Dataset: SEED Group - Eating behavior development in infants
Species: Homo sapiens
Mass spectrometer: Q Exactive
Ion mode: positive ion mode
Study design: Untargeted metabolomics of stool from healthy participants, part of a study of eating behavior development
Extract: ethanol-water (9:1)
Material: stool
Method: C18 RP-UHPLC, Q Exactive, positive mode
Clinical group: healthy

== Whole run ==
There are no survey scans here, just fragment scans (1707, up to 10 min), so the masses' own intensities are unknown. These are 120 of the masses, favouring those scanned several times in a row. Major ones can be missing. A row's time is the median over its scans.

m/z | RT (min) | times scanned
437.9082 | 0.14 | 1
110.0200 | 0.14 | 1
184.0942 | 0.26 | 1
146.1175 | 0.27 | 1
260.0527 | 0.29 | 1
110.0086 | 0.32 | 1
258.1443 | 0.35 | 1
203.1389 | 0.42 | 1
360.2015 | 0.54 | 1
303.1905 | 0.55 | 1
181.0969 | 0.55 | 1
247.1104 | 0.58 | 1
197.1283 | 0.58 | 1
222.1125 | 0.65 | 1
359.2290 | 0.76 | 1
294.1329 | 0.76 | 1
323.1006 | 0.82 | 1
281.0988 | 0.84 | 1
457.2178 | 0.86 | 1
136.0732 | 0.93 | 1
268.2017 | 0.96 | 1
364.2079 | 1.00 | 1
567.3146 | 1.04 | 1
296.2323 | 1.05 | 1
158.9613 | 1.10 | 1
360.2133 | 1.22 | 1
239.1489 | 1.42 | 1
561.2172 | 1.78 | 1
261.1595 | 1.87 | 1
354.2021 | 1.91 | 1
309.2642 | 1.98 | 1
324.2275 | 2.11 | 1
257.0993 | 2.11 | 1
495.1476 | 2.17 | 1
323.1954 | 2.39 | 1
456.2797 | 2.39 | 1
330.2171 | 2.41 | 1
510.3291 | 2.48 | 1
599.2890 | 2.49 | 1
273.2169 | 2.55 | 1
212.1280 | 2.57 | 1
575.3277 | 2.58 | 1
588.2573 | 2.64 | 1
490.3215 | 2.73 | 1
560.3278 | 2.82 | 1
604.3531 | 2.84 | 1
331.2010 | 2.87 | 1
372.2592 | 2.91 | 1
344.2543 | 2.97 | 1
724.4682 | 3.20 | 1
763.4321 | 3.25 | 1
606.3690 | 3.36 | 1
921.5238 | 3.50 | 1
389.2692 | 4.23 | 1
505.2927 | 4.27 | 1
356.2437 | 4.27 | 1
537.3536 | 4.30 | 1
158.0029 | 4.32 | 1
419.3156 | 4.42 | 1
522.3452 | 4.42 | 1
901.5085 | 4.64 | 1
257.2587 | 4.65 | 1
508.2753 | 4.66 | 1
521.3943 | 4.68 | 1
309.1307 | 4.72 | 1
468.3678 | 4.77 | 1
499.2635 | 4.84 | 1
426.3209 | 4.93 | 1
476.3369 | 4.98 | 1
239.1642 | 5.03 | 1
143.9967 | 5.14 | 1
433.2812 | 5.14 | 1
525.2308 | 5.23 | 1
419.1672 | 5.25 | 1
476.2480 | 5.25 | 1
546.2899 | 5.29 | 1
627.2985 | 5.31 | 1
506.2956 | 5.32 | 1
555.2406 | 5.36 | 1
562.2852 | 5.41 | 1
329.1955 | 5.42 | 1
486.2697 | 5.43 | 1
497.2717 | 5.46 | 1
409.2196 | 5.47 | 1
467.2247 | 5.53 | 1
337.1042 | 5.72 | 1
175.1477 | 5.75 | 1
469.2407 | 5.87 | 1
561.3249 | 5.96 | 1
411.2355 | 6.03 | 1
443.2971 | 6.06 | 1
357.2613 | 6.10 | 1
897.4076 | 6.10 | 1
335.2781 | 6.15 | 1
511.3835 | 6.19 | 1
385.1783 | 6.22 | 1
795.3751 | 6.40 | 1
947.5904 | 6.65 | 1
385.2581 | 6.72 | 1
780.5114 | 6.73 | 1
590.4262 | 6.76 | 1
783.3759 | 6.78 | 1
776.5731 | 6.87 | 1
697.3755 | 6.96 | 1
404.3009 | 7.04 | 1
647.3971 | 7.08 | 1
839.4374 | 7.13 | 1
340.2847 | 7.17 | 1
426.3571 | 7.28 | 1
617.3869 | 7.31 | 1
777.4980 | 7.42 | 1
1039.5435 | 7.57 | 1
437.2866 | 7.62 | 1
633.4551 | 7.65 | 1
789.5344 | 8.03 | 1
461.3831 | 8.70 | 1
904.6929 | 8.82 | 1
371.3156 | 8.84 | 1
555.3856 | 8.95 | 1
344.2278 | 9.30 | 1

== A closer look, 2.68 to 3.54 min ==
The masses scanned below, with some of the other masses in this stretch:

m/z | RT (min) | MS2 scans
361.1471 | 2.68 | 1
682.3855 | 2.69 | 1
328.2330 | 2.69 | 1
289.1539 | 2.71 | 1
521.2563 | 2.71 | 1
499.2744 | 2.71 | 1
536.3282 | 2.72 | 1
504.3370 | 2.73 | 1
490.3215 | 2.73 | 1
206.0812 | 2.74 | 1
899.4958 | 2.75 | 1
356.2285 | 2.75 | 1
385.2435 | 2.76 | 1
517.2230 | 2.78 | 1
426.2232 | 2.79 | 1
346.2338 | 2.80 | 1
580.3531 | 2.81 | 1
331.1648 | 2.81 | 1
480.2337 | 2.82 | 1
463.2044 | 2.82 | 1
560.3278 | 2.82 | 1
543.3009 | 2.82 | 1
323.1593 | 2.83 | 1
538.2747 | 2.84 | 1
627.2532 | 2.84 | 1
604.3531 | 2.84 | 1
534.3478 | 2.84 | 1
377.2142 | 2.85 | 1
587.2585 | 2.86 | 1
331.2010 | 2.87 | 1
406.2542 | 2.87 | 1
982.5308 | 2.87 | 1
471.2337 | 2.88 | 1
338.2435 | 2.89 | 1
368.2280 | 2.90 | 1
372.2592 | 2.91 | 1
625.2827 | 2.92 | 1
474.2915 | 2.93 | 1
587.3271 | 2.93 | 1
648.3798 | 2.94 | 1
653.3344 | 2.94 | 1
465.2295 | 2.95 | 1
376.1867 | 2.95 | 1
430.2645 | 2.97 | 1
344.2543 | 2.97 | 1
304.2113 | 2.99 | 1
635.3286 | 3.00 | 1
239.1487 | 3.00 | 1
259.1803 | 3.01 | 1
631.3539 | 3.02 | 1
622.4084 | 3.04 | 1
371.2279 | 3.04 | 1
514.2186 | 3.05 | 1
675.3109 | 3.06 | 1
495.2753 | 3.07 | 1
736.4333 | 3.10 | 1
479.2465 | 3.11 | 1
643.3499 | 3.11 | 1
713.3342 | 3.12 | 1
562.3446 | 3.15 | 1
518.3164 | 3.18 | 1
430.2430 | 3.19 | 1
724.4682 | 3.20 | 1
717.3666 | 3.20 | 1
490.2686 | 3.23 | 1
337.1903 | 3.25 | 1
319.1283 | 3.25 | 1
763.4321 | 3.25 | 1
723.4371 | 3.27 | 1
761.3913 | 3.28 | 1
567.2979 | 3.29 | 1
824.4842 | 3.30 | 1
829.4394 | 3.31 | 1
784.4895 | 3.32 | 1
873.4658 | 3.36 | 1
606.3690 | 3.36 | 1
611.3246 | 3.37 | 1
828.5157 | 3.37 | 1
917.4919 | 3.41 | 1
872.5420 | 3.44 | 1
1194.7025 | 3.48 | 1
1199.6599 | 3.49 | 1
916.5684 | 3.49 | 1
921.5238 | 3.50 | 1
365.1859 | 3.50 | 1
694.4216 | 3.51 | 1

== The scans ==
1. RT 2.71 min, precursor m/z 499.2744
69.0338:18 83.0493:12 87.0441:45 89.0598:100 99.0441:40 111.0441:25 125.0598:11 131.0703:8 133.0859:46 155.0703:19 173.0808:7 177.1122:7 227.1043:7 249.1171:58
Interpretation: Assigned ions: 89.0598 C4H9O2+, 87.0441 C4H7O2+. Composition C22H43O12+; not identified further.

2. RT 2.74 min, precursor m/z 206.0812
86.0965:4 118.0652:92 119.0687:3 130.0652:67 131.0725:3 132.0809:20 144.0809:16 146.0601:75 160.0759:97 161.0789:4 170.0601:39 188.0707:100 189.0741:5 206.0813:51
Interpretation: Indolelactic acid, C11H11NO3, [M+H]+, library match (level 2). SMILES O=C(O)C(O)Cc1c[nH]c2ccccc12. Class: Indoles and derivatives.

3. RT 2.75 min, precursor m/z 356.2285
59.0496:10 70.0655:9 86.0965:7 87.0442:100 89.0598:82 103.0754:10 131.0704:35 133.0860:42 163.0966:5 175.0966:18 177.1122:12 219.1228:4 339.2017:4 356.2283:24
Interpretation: Fragment formulas: 131.0704 C6H11O3+, 89.0598 C4H9O2+, 87.0442 C4H7O2+. Ion C15H34NO8+, likely [M+NH4]+ of C15H30O8; structure open.
Chance of each structure for C15H30O8 [M+NH4]+:
- COCCOCCOCCOCCOCCOCCC(=O)OC (40%)
- COCCOCCOCCOCCOCCOCCOCC=O (4%)
- other (56%)

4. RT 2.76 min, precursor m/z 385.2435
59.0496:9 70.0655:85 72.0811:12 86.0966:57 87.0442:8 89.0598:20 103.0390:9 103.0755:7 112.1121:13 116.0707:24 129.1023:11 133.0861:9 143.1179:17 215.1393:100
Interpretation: Peaks explained: 215.1393 C10H19N2O3+, 70.0655 C4H8N+. Ion C18H33N4O5+, likely [M+H]+ of C18H32N4O5; structure open. Likely class: Polypeptides.
Chance of each structure for C18H32N4O5 [M+H]+:
- CCC(C)C(NC(=O)CN)C(=O)N1CCCC1C(=O)NC(C(=O)O)C(C)C (in silico) (13%)
- CC(C)CC(NC(=O)CN)C(=O)N1CCCC1C(=O)NC(C(=O)O)C(C)C (in silico) (5%)
- other (82%)

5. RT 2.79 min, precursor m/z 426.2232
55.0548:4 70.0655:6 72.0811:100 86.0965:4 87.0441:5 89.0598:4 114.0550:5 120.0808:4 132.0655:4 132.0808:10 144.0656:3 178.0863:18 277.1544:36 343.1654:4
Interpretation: Tentative composition C20H32N3O7+. Another ion of the same compound would help confirm this.

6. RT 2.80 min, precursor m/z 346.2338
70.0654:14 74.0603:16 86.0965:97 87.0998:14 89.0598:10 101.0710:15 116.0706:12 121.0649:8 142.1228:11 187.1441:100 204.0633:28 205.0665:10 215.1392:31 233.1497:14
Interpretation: Assigned ions: 233.1497 C10H21N2O4+, 215.1392 C10H19N2O3+, 187.1441 C9H19N2O2+, 101.0710 C4H9N2O+, 86.0965 C5H12N+, 74.0603 C3H8NO+. Ion C16H32N3O5+, likely [M+H]+ of C16H31N3O5; structure open. Likely class: Polypeptides.
Chance of each structure for C16H31N3O5 [M+H]+:
- Thr-Ile-Ile, CCC(C)C(NC(=O)C(NC(=O)C(N)C(C)O)C(C)CC)C(=O)O (13%)
- Thr-Ile-Leu, CCC(C)C(NC(=O)C(N)C(C)O)C(=O)NC(CC(C)C)C(=O)O (7%)
- Thr-Leu-Ile, CCC(C)C(NC(=O)C(CC(C)C)NC(=O)C(N)C(C)O)C(=O)O (5%)
- other (75%)

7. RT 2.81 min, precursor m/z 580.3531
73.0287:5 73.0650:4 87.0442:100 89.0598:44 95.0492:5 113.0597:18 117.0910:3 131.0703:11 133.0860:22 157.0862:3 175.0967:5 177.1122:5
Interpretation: Tentative composition C24H54NO14+. Likely class: Organooxygen compounds.
Chance of each structure for C24H50O14 [M+NH4]+:
- OCCOCCOCCOCCOCCOCCOCCOCCOCCOCCOCCOCCOO (20%)
- OCCOCCOCCOCCOCCOCCOOCCOCCOCCOCCOCCOCCO (4%)
- other (76%)

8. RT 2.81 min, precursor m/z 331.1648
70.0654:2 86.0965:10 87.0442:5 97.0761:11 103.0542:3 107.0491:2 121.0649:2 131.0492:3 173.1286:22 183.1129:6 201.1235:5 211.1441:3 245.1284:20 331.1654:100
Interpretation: Ion C18H23N2O4+, likely [M+H]+ of C18H22N2O4; structure open. This scan alone may not settle the call.

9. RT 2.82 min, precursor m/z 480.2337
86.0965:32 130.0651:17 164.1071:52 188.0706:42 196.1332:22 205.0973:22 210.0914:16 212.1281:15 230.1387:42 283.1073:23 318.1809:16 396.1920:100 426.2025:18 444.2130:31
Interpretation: Assigned product ions: 396.1920 C22H26N3O4+, 188.0706 C11H10NO2+, 164.1071 C10H14NO+. Ion C23H34N3O8+, likely [M+H]+ of C23H33N3O8; structure open. Likely class: Carboxylic acids and derivatives.
Chance of each structure for C23H33N3O8 [M+H]+:
- CC(C)CC(NCC(=O)C(O)C(O)C(O)CO)C(=O)NC(Cc1c[nH]c2ccccc12)C(=O)O (in silico) (12%)
- other (88%)

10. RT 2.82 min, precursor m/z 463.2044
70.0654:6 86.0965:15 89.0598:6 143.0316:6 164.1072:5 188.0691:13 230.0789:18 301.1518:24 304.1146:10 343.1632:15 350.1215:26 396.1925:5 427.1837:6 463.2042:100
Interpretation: Losses from the precursor: 2 H2O to 427.1837, C6H10O5 to 301.1518. By mass alone: 164.1072 C10H14NO+, 89.0598 C4H9O2+, 86.0965 C5H12N+, 70.0654 C4H8N+. Often a marker: 89.0598 (polyethylene glycol unit), 86.0965 (leucine or isoleucine immonium), 70.0654 (proline immonium); isomers are possible. Formula: undetermined. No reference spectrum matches.

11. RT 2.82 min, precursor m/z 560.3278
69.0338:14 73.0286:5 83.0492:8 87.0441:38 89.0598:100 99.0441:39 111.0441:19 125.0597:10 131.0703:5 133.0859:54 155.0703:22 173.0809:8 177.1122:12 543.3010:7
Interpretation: Assigned ions: 155.0703 C8H11O3+, 111.0441 C6H7O2+, 99.0441 C5H7O2+, 89.0598 C4H9O2+, 87.0441 C4H7O2+, 69.0338 C4H5O+. Ion C24H50NO13+, likely [M+NH4]+ of C24H46O13; structure open.

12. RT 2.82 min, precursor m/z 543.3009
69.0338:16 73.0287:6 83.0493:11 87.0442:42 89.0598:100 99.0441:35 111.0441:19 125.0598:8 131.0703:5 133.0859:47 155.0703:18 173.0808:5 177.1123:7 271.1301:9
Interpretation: Appears at about the same time as scan 11, and together they fit one molecule, C24H46O13, as [M+NH4]+ there and [M+H]+ here. So this ion is probably C24H47O13+.

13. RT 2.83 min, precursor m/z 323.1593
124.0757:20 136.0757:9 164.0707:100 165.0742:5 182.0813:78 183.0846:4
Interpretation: Fragments: 182.0813 C9H12NO3+, 164.0707 C9H10NO2+, 136.0757 C8H10NO+, 124.0757 C7H10NO+. Tentative composition C16H23N2O5+.

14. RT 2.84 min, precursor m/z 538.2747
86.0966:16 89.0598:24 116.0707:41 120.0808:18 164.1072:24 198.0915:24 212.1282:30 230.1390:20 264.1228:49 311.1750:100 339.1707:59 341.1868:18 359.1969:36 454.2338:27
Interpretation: Ion C26H40N3O9+, likely [M+H]+ of C26H39N3O9; structure open. This scan alone may not settle the call.

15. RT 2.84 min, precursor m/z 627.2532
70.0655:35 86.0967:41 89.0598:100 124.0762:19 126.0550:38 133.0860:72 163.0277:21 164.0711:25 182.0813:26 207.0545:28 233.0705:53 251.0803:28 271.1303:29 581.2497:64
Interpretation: Losses from the precursor: CH2O2 to 581.2497. By mass alone: 126.0550 C6H8NO2+, 124.0762 C7H10NO+, 89.0598 C4H9O2+, 86.0967 C5H12N+, 70.0655 C4H8N+. Often a marker: 89.0598 (polyethylene glycol unit), 86.0967 (leucine or isoleucine immonium), 70.0655 (proline immonium); isomers are possible. Formula: undetermined. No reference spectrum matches.

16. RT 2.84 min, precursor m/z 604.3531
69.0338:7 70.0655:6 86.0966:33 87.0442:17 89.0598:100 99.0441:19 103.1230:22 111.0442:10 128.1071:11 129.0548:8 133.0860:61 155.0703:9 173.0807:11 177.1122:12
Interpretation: Fragments: 99.0441 C5H7O2+, 89.0598 C4H9O2+, 87.0442 C4H7O2+. Composition C26H54NO14+; not identified further.

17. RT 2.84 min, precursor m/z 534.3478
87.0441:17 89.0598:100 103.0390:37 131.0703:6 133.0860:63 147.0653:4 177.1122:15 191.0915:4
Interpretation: Peaks explained: 103.0390 C4H7O3+, 89.0598 C4H9O2+, 87.0441 C4H7O2+. Ion C23H52NO12+, likely [M+NH4]+ of C23H48O12; structure open. Likely class: Organooxygen compounds.
Chance of each structure for C23H48O12 [M+NH4]+:
- COCCOCCOCCOCCOCCOCCOCCOCCOCCOCCOCCO (43%)
- CC(O)COCCOCCOCCOCCOCCOCCOCCOCCOCCOCCO (4%)
- other (53%)

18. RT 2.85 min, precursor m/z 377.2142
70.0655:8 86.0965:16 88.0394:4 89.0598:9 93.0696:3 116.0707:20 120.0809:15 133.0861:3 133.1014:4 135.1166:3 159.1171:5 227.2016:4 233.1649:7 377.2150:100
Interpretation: By mass alone: 120.0809 C8H10N+, 116.0707 C5H10NO2+, 89.0598 C4H9O2+, 86.0965 C5H12N+, 70.0655 C4H8N+. Often a marker: 120.0809 (phenylalanine immonium), 89.0598 (polyethylene glycol unit), 86.0965 (leucine or isoleucine immonium); isomers are possible. Formula: undetermined. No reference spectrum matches.

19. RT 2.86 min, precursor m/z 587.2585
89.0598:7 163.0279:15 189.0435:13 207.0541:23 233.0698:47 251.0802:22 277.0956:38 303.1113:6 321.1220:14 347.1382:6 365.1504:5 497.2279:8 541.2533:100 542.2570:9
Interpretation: Losses from the precursor: CH2O2 to 541.2533. By mass alone: 89.0598 C4H9O2+. Formula: undetermined. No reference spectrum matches.

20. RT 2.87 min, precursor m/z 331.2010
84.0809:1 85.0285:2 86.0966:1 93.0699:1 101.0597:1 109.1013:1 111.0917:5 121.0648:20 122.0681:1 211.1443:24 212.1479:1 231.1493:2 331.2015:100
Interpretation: Fragment formulas: 231.1493 C14H19N2O+, 211.1443 C11H19N2O2+, 121.0648 C8H9O+, 111.0917 C6H11N2+, 93.0699 C7H9+, 85.0285 C4H5O2+. Tentative composition C19H27N2O3+.

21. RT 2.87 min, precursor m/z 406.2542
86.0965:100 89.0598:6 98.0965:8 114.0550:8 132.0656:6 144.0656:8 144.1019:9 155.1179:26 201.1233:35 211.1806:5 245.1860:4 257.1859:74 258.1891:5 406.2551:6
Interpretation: Tentative composition C18H36N3O7+.

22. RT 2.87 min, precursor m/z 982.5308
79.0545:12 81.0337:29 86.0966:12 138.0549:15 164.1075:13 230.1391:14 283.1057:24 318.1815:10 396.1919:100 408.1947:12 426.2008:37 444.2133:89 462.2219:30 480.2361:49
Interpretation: Tentative composition C44H73N10O15+. What was isolated is the M+1 isotope of that ion.

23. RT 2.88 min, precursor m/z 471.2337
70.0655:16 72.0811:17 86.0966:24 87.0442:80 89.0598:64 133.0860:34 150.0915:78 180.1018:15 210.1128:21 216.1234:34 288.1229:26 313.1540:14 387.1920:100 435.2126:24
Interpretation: Losses from the precursor: 2 H2O to 435.2126. By mass alone: 150.0915 C9H12NO+, 89.0598 C4H9O2+, 87.0442 C4H7O2+, 86.0966 C5H12N+, 72.0811 C4H10N+. Often a marker: 89.0598 (polyethylene glycol unit), 86.0966 (leucine or isoleucine immonium); isomers are possible. Ranked ion formulas (unconfirmed): C22H35N2O9+, score 0.72. Top candidate: [M+H]+ of C22H34N2O9. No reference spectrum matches.

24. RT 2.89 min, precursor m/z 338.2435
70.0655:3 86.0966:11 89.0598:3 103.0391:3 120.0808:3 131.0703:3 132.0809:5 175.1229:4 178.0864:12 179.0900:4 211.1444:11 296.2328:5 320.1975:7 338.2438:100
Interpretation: Losses from the precursor: C2H2O to 296.2328. Assigned ions: 178.0864 C10H12NO2+, 86.0966 C5H12N+. Tentative composition C18H32N3O3+.

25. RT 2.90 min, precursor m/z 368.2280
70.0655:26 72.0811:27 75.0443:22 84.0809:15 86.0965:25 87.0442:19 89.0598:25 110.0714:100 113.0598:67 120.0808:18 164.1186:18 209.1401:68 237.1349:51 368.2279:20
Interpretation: Fragment formulas: 237.1349 C11H17N4O2+, 209.1401 C10H17N4O+, 113.0598 C6H9O2+, 110.0714 C5H8N3+. Ion C17H30N5O4+, likely [M+H]+ of C17H29N5O4; structure open.
Chance of each structure for C17H29N5O4 [M+H]+:
- CCC(C)C(NC(=O)C(NC(=O)C(N)Cc1cnc[nH]1)C(C)C)C(=O)O (17%)
- CC(C)CC(NC(=O)C(NC(=O)C(N)Cc1cnc[nH]1)C(C)C)C(=O)O (6%)
- other (77%)

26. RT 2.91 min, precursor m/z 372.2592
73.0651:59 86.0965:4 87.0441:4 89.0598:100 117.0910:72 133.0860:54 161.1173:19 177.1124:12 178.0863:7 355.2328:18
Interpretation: Losses from the precursor: NH3 to 355.2328. Assigned product ions: 161.1173 C8H17O3+, 117.0910 C6H13O2+, 89.0598 C4H9O2+, 73.0651 C4H9O+. Likely CCOCCOCCOCCOCCOCCOCCOCCO (C16H34O8, [M+NH4]+). Likely class: Organooxygen compounds.
Chance of each structure for C16H34O8 [M+NH4]+:
- CCOCCOCCOCCOCCOCCOCCOCCO (73%)
- other (27%)

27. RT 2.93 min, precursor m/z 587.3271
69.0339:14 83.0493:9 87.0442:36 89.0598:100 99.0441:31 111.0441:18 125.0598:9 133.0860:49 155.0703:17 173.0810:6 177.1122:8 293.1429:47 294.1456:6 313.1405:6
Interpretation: Fragments: 89.0598 C4H9O2+, 87.0442 C4H7O2+. Composition C26H51O14+; not identified further.

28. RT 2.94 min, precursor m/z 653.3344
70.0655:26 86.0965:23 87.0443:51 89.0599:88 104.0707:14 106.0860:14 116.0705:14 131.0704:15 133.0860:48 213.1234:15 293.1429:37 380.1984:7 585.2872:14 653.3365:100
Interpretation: By mass alone: 131.0704 C6H11O3+, 89.0599 C4H9O2+, 87.0443 C4H7O2+, 86.0965 C5H12N+, 70.0655 C4H8N+. Often a marker: 89.0599 (polyethylene glycol unit), 86.0965 (leucine or isoleucine immonium), 70.0655 (proline immonium); isomers are possible. Formula: undetermined. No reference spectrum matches.

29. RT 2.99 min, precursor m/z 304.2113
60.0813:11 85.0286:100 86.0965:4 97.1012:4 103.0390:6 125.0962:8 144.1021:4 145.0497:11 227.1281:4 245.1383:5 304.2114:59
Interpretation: Fragment formulas: 245.1383 C12H21O5+, 145.0497 C6H9O4+, 125.0962 C8H13O+, 103.0390 C4H7O3+, 85.0286 C4H5O2+, 60.0813 C3H10N+. Fragments are those of a acylcarnitine. Mass fits CAR 8:0;O, C15H29NO5, as [M+H]+.

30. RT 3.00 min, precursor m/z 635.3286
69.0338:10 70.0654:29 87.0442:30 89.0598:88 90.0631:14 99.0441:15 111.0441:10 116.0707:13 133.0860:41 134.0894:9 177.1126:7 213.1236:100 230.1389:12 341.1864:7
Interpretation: By mass alone: 116.0707 C5H10NO2+, 99.0441 C5H7O2+, 89.0598 C4H9O2+, 87.0442 C4H7O2+, 70.0654 C4H8N+. Often a marker: 89.0598 (polyethylene glycol unit), 70.0654 (proline immonium); isomers are possible. Formula: undetermined. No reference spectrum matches.

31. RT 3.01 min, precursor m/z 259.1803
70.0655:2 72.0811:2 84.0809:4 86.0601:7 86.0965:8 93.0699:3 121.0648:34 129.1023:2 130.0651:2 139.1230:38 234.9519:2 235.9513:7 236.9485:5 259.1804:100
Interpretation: Fragment formulas: 139.1230 C8H15N2+, 121.0648 C8H9O+, 86.0965 C5H12N+, 86.0601 C4H8NO+. Composition C16H23N2O+; not identified further.

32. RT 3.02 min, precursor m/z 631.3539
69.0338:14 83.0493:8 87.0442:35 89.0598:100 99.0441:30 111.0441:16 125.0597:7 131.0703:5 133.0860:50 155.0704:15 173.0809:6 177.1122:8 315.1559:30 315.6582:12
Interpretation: Assigned ions: 111.0441 C6H7O2+, 99.0441 C5H7O2+, 89.0598 C4H9O2+, 87.0442 C4H7O2+. Composition C28H55O15+; not identified further.

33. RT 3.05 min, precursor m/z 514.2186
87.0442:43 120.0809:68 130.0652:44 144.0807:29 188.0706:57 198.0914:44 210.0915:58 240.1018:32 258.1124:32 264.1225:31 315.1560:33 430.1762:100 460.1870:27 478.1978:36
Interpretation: Peaks explained: 430.1762 C25H24N3O4+, 120.0809 C8H10N+. Ion C26H32N3O8+, likely [M+H]+ of C26H31N3O8; structure open. Likely class: Carboxylic acids and derivatives.
Chance of each structure for C26H31N3O8 [M+H]+:
- O=C(O)C(Cc1c[nH]c2ccccc12)NC(=O)C(Cc1ccccc1)NCC(=O)C(O)C(O)C(O)CO (in silico) (15%)
- other (85%)

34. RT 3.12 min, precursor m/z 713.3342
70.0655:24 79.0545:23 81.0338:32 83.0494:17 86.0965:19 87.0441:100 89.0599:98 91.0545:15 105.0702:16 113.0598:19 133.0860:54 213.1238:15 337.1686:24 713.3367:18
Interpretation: By mass alone: 89.0599 C4H9O2+, 87.0441 C4H7O2+, 81.0338 C5H5O+, 79.0545 C6H7+, 70.0655 C4H8N+. Often a marker: 89.0599 (polyethylene glycol unit), 70.0655 (proline immonium); isomers are possible. Ranked ion formulas (unconfirmed): C30H53N2O17+, score 0.36. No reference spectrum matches.

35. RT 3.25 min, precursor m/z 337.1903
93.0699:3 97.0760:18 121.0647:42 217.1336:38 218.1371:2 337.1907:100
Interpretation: Assigned product ions: 217.1336 C13H17N2O+, 121.0647 C8H9O+, 97.0760 C5H9N2+, 93.0699 C7H9+. Composition C21H25N2O2+; not identified further.

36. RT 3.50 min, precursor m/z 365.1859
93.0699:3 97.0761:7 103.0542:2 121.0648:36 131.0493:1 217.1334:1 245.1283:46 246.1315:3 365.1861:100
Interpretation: Tentative composition C22H25N2O3+. Another ion of the same compound would help confirm this.

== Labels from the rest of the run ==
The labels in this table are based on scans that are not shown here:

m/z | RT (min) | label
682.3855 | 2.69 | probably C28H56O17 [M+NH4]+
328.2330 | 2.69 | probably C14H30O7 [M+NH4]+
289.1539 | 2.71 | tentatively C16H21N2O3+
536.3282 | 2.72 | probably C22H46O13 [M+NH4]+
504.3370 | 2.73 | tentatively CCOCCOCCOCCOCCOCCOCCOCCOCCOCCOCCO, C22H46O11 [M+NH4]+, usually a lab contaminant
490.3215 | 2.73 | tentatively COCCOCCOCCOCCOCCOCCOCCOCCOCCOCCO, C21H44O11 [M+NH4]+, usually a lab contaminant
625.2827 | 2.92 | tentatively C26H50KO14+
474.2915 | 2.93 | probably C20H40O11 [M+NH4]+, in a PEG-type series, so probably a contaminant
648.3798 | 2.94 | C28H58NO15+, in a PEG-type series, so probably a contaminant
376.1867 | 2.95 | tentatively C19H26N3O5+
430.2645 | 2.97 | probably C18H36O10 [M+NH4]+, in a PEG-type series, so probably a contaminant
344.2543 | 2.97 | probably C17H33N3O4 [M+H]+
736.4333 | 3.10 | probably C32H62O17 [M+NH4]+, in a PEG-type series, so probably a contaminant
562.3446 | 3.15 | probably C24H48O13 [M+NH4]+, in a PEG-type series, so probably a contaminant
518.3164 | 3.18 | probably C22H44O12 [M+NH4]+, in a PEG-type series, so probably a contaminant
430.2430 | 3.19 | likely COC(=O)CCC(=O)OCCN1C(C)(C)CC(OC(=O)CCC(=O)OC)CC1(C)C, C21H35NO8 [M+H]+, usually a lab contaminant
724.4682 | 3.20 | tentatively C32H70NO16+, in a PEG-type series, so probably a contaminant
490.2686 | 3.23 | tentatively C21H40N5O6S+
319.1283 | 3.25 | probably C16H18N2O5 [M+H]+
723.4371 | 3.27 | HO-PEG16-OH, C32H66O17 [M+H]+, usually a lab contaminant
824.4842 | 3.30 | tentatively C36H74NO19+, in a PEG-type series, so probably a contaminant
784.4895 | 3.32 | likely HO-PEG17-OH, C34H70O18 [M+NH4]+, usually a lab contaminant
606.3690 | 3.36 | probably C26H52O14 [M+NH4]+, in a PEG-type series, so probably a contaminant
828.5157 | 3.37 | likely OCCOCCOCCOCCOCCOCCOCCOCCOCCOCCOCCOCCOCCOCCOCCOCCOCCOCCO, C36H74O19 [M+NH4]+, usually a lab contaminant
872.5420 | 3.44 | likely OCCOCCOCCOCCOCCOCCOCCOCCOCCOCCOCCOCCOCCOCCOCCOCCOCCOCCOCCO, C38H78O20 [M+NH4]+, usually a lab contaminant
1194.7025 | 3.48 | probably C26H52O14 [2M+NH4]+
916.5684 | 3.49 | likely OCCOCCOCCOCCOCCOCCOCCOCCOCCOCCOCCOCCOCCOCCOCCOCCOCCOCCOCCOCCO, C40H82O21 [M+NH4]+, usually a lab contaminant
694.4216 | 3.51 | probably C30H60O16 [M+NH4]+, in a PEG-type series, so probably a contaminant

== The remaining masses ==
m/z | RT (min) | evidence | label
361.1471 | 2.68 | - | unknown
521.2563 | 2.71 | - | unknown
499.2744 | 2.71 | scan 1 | C22H43O12+, in a PEG-type series, so probably a contaminant
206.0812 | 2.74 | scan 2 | putatively Indolelactic acid, C11H11NO3 [M+H]+
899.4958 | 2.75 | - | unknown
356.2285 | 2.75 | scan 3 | probably C15H30O8 [M+NH4]+
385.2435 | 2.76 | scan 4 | probably C18H32N4O5 [M+H]+
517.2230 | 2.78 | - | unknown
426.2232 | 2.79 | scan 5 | tentatively C20H32N3O7+
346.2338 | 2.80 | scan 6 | probably C16H31N3O5 [M+H]+
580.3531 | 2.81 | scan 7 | tentatively C24H54NO14+
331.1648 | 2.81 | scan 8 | probably C18H22N2O4 [M+H]+
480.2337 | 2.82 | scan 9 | probably C23H33N3O8 [M+H]+
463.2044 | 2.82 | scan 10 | unknown
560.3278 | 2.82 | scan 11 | probably C24H46O13 [M+NH4]+, in a PEG-type series, so probably a contaminant
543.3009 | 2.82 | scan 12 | C24H47O13+, in a PEG-type series, so probably a contaminant
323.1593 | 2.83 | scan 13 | tentatively C16H23N2O5+
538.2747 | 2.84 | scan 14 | probably C26H39N3O9 [M+H]+
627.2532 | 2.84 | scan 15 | unknown
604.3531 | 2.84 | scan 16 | C26H54NO14+, in a PEG-type series, so probably a contaminant
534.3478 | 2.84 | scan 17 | probably C23H48O12 [M+NH4]+
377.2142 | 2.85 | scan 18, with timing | probably [M+Na]+ of the molecule that gives 372.2592 (likely CCOCCOCCOCCOCCOCCOCCOCCO), usually a lab contaminant
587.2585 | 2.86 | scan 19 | unknown
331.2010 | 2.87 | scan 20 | tentatively C19H27N2O3+
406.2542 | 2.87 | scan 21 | tentatively C18H36N3O7+
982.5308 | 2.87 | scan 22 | perhaps an isotope peak of C44H73N10O15+
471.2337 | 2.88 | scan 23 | unknown
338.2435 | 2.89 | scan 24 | tentatively C18H32N3O3+
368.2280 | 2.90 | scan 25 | probably C17H29N5O4 [M+H]+
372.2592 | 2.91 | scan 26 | likely CCOCCOCCOCCOCCOCCOCCOCCO, C16H34O8 [M+NH4]+, usually a lab contaminant
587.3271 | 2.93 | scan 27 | C26H51O14+, in a PEG-type series, so probably a contaminant
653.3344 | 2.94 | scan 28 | unknown
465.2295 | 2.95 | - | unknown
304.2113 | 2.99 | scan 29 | CAR 8:0;O, C15H29NO5 [M+H]+
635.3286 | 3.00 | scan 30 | unknown
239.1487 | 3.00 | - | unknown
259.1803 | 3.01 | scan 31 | C16H23N2O+
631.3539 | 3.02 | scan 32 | C28H55O15+, in a PEG-type series, so probably a contaminant
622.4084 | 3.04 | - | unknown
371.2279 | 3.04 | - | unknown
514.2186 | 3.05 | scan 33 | probably C26H31N3O8 [M+H]+
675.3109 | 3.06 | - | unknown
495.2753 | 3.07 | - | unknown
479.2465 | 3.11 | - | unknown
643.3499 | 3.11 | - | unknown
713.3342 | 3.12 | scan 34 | unknown
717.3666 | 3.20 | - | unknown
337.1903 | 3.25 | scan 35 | C21H25N2O2+
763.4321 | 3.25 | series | likely an ethoxylated polymer, one of a series 44.026 Da apart in neutral mass
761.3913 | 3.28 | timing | probably [M+K]+ of the molecule that gives 723.4371 (HO-PEG16-OH), usually a lab contaminant
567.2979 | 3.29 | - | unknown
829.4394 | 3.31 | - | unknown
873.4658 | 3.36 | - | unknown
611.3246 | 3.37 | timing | probably [M+Na]+ of the molecule that gives 606.3690 (C26H52O14), in a PEG-type series, so probably a contaminant
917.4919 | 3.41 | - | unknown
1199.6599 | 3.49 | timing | probably [2M+Na]+ of the molecule that gives 1194.7025 (C26H52O14)
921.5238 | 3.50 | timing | probably [M+Na]+ of the molecule that gives 916.5684 (C40H82O21), usually a lab contaminant
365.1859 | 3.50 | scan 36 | tentatively C22H25N2O3+

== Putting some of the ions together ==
- At 2.91 min, 2 masses probably come from one molecule, likely CCOCCOCCOCCOCCOCCOCCOCCO (C16H34O8), usually a lab contaminant: 372.2592 [M+NH4]+ and 377.2142 [M+Na]+.
- At 3.27 min, 2 masses probably come from one molecule, HO-PEG16-OH (C32H66O17), usually a lab contaminant: 723.4371 [M+H]+ and 761.3913 [M+K]+.
- At 3.36 min, 2 masses probably come from one molecule, C26H52O14, in a PEG-type series, so probably a contaminant: 606.3690 [M+NH4]+ and 611.3246 [M+Na]+.
- At 3.48 min, 2 masses probably come from one molecule, C26H52O14: 1194.7025 [2M+NH4]+ and 1199.6599 [2M+Na]+.
- At 3.49 min, 2 masses probably come from one molecule, likely OCCOCCOCCOCCOCCOCCOCCOCCOCCOCCOCCOCCOCCOCCOCCOCCOCCOCCOCCOCCO (C40H82O21), usually a lab contaminant: 916.5684 [M+NH4]+ and 921.5238 [M+Na]+.